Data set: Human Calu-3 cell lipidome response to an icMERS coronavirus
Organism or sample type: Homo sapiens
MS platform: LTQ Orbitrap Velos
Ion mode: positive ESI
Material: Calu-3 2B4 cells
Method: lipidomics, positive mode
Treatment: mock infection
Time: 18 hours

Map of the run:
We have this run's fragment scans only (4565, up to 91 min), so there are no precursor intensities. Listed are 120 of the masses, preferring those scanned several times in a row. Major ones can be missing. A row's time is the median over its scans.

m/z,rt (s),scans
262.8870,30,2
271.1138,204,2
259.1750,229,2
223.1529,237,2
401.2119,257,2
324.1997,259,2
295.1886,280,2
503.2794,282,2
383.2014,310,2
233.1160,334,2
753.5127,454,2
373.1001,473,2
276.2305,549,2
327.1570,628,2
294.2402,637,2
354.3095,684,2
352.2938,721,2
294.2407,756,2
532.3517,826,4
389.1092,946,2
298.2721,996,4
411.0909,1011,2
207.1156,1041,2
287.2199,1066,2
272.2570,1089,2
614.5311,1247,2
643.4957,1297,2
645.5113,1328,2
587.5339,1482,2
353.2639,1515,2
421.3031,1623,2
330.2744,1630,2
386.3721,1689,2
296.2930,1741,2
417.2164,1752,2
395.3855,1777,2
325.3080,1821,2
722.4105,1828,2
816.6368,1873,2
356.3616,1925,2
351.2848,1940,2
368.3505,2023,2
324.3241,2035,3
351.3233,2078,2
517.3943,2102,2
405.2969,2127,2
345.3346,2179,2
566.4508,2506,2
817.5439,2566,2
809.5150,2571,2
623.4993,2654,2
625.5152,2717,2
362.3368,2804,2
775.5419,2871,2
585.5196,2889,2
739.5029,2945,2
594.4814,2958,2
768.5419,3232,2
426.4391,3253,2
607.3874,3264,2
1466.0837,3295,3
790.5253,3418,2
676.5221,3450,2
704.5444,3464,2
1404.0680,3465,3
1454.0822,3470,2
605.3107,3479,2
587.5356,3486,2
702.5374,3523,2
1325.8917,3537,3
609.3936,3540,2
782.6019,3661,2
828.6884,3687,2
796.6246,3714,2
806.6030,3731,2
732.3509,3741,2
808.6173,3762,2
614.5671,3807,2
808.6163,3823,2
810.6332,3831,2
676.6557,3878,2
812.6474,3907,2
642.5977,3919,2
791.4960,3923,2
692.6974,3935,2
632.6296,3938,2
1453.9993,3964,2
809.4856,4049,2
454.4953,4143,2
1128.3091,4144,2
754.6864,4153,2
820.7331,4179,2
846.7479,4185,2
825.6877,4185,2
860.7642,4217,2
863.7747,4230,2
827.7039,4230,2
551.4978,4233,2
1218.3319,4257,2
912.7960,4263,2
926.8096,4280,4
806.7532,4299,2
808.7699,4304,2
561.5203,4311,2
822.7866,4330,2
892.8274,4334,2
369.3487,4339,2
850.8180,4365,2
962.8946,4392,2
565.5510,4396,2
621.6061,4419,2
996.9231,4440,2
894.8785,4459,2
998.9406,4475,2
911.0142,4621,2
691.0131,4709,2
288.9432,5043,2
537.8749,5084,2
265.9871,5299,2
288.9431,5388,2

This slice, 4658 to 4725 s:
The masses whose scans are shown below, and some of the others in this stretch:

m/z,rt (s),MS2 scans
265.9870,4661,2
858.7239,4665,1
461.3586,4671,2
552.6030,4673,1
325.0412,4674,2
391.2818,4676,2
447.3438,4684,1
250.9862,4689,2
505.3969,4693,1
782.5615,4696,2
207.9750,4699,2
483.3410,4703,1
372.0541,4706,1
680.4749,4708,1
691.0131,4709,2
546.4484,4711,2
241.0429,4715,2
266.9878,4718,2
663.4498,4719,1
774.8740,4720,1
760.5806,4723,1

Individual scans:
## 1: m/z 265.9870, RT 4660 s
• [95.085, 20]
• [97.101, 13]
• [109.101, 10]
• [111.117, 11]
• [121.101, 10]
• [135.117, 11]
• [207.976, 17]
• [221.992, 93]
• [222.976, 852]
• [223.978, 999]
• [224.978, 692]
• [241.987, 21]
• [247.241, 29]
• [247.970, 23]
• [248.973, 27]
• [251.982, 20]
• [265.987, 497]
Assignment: Reads as inorganic or metal-containing ion.

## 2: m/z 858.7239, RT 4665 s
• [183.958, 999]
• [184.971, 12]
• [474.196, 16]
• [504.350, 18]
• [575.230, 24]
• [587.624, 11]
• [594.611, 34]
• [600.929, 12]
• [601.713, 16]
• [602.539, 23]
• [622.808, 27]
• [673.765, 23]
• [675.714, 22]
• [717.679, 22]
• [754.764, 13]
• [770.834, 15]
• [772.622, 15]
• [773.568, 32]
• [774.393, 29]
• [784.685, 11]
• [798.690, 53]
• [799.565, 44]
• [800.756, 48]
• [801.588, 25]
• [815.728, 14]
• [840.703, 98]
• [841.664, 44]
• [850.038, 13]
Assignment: Ion formula probably C50H101NO7P+. Another ion of the same compound would help confirm this. Much of the strong signal is not assigned to this ion.

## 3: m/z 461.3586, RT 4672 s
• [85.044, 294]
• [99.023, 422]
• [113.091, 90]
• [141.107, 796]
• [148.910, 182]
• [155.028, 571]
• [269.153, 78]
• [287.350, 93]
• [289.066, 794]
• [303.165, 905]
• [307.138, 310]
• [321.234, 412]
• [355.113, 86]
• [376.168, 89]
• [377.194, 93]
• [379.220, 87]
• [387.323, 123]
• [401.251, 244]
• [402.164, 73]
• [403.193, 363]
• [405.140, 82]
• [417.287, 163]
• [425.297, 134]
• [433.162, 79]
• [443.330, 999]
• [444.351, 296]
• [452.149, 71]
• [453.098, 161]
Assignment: Ion formula probably C29H49O4+. A better scan would help confirm this. Much of the strong signal is not assigned to this ion.

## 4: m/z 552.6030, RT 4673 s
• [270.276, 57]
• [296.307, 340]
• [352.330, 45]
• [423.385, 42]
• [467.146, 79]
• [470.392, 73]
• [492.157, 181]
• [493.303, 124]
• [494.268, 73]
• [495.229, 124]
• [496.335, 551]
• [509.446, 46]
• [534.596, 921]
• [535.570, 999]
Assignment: Ion formula probably C37H78NO+.

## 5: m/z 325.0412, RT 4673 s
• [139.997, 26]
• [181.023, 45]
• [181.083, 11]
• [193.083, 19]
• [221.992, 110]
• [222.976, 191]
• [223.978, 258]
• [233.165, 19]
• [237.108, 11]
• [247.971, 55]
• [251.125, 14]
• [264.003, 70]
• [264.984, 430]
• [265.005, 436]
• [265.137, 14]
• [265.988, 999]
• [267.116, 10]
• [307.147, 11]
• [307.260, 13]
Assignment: Reads as calcium adduct ion (CaC16H15NO2S+).

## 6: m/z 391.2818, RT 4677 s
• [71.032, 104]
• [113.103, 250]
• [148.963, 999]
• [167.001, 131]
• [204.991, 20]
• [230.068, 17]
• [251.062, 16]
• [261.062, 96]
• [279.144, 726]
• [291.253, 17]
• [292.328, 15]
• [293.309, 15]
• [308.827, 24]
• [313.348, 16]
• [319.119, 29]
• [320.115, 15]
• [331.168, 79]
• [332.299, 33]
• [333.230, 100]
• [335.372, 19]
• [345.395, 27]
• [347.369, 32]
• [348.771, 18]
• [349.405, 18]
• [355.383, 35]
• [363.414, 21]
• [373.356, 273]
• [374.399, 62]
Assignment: Ion formula probably C24H39O4+. A better scan would help confirm this. Much of the strong signal is not assigned to this ion.

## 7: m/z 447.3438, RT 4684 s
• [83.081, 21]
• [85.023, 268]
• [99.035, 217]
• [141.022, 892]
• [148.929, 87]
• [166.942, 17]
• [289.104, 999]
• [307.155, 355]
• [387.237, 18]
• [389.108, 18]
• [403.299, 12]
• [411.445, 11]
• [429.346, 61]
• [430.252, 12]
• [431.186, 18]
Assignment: Ion formula probably C28H47O4+. A better scan would help confirm this. Much of the strong signal is not assigned to this ion.

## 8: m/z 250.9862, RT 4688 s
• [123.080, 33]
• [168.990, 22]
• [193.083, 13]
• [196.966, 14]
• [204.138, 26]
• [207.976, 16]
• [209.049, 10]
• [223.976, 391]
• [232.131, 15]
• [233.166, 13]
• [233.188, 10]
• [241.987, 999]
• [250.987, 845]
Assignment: Reads as inorganic or metal-containing ion.

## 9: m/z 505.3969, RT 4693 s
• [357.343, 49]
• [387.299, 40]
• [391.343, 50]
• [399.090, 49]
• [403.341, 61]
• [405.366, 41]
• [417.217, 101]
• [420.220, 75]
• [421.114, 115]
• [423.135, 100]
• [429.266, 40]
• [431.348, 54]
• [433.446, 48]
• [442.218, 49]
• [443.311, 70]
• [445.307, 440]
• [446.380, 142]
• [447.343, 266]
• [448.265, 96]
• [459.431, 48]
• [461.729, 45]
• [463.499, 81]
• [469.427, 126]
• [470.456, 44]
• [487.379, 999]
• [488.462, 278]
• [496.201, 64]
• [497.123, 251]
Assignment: Ion formula probably C30H53N2O4+. A better scan would help confirm this.

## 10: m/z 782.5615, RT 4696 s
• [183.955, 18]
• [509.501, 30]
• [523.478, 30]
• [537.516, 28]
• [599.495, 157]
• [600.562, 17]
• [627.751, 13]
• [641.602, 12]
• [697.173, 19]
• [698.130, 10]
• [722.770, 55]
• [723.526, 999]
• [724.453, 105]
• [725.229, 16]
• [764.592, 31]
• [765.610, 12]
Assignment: [M+Na]+ of PC 34:1, C42H82NO8P. A better scan would help confirm this.
Fragment ions: 723.526: C40H77NaO7P+

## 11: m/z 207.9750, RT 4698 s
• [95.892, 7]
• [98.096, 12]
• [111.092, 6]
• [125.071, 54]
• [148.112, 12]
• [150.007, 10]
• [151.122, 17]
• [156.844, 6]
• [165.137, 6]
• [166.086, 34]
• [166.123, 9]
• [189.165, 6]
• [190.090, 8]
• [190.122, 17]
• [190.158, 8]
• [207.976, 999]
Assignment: Not annotated.

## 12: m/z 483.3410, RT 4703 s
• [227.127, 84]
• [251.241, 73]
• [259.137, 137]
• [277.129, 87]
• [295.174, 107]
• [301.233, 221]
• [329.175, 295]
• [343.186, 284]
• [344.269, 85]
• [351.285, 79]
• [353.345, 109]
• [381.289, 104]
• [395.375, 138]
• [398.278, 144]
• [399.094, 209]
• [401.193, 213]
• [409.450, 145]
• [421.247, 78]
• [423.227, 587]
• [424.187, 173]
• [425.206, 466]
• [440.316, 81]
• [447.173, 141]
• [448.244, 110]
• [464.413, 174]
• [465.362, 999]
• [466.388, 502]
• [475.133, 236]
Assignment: Ion formula probably C29H48NaO4+. A better scan would help confirm this.

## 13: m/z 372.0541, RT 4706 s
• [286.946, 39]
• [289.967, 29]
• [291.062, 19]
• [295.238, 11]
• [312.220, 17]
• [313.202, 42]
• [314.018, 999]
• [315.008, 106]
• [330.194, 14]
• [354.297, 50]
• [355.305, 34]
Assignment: Reads as inorganic or metal-containing ion. A better scan would help confirm this.

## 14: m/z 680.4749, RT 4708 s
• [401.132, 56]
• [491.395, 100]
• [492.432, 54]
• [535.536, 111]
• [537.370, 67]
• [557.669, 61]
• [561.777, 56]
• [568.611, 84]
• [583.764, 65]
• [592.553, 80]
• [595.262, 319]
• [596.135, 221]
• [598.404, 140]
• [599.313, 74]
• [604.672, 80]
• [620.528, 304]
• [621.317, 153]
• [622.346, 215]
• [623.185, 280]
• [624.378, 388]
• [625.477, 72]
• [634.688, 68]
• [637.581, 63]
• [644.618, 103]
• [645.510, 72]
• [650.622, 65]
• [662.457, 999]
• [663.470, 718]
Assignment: Ion formula probably C42H67NO4P+. Another ion of the same compound would help confirm this.

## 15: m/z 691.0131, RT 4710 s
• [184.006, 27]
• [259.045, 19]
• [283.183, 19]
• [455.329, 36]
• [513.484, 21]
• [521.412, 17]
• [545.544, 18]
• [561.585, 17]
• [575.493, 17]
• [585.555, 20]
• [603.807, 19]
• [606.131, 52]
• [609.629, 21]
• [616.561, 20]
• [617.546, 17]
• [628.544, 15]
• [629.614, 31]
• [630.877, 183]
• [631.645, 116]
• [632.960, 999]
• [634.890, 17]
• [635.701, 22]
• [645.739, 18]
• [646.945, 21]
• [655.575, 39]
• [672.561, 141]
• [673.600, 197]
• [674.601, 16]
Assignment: Reads as inorganic or metal-containing ion.

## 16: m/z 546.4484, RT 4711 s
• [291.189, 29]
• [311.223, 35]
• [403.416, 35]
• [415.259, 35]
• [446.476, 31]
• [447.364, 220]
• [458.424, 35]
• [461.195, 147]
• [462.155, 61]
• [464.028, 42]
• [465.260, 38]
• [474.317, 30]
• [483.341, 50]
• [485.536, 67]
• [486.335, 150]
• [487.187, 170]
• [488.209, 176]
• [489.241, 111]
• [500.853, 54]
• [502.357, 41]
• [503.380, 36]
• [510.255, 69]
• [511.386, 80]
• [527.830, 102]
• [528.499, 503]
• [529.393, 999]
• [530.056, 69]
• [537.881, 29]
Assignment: Ion formula probably C34H60NO4+. A better scan would help confirm this. Much of the strong signal is not assigned to this ion.

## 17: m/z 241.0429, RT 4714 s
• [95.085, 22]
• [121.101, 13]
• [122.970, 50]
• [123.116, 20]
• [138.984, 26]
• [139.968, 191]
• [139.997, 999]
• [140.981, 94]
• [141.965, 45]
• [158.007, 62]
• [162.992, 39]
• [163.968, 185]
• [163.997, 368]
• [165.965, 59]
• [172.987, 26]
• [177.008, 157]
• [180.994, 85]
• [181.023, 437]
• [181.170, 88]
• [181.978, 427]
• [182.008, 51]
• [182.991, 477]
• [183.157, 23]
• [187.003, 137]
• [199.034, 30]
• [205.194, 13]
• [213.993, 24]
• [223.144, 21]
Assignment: Reads as inorganic or metal-containing ion. A better scan would help confirm this.

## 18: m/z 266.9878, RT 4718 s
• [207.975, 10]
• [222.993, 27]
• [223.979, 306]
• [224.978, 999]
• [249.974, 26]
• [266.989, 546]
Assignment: Reads as inorganic or metal-containing ion.

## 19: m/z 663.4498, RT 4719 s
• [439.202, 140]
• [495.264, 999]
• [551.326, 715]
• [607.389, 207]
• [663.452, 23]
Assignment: Tentatively Tris(2,4-di-tert-butylphenyl)phosphate, CC(C)(C)c1ccc(OP(=O)(Oc2ccc(C(C)(C)C)cc2C(C)(C)C)Oc2ccc(C(C)(C)C)cc2C(C)(C)C)c(C(C)(C)C)c1 (C42H63O4P, [M+H]+). Class: Organic phosphoric acids and derivatives.
Fragment ions: 663.452: C42H64O4P+ (precursor); 607.389: C38H56O4P+; 551.326: C34H48O4P+; 495.264: C30H40O4P+; 439.202: C26H32O4P+
Possible structures for C42H63O4P [M+H]+ (probability): Tris(2,4-di-tert-butylphenyl)phosphate, CC(C)(C)c1ccc(OP(=O)(Oc2ccc(C(C)(C)C)cc2C(C)(C)C)Oc2ccc(C(C)(C)C)cc2C(C)(C)C)c(C(C)(C)C)c1 54%; tris(3,5-ditert-butylphenyl) phosphate, CC(C)(C)c1cc(OP(=O)(Oc2cc(C(C)(C)C)cc(C(C)(C)C)c2)Oc2cc(C(C)(C)C)cc(C(C)(C)C)c2)cc(C(C)(C)C)c1 4%; something else 42%

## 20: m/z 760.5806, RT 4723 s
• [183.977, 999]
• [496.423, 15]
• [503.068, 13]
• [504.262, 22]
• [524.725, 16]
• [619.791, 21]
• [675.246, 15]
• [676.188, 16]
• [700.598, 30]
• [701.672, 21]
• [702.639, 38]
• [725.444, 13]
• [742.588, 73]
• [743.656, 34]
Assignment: Ion formula probably C42H83NO8P+.

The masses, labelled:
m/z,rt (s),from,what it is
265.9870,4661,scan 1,probably an inorganic or metal-containing ion
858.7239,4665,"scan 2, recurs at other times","tentatively C50H101NO7P+ (the spectrum may be mixed) (perhaps background, or a peak's tail)"
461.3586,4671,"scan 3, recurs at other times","tentatively C29H49O4+ (the spectrum may be mixed) (perhaps background, or a peak's tail)"
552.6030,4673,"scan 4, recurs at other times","tentatively C37H78NO+ (perhaps background, or a peak's tail)"
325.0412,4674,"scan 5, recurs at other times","probably a calcium adduct ion (perhaps background, or a peak's tail)"
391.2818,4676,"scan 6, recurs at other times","tentatively C24H39O4+ (the spectrum may be mixed) (perhaps background, or a peak's tail)"
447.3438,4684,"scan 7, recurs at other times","tentatively C28H47O4+ (the spectrum may be mixed) (perhaps background, or a peak's tail)"
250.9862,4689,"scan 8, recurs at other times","probably an inorganic or metal-containing ion (perhaps background, or a peak's tail)"
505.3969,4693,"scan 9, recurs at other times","tentatively C30H53N2O4+ (perhaps background, or a peak's tail)"
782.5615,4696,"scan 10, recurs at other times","likely PC 34:1, C42H82NO8P [M+Na]+ (perhaps background, or a peak's tail)"
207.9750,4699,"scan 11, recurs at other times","unlabelled (perhaps background, or a peak's tail)"
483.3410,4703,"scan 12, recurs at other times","tentatively C29H48NaO4+ (perhaps background, or a peak's tail)"
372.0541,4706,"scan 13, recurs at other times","probably an inorganic or metal-containing ion (perhaps background, or a peak's tail)"
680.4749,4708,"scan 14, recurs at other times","tentatively C42H67NO4P+ (perhaps background, or a peak's tail)"
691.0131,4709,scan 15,probably an inorganic or metal-containing ion
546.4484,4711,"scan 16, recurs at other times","tentatively C34H60NO4+ (the spectrum may be mixed) (perhaps background, or a peak's tail)"
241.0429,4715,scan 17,probably an inorganic or metal-containing ion
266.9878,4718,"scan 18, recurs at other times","probably an inorganic or metal-containing ion (perhaps background, or a peak's tail)"
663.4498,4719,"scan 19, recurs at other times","tentatively Tris(2,4-di-tert-butylphenyl)phosphate, C42H63O4P [M+H]+, usually a lab contaminant (perhaps background, or a peak's tail)"
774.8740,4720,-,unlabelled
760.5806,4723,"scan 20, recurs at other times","tentatively C42H83NO8P+ (perhaps background, or a peak's tail)"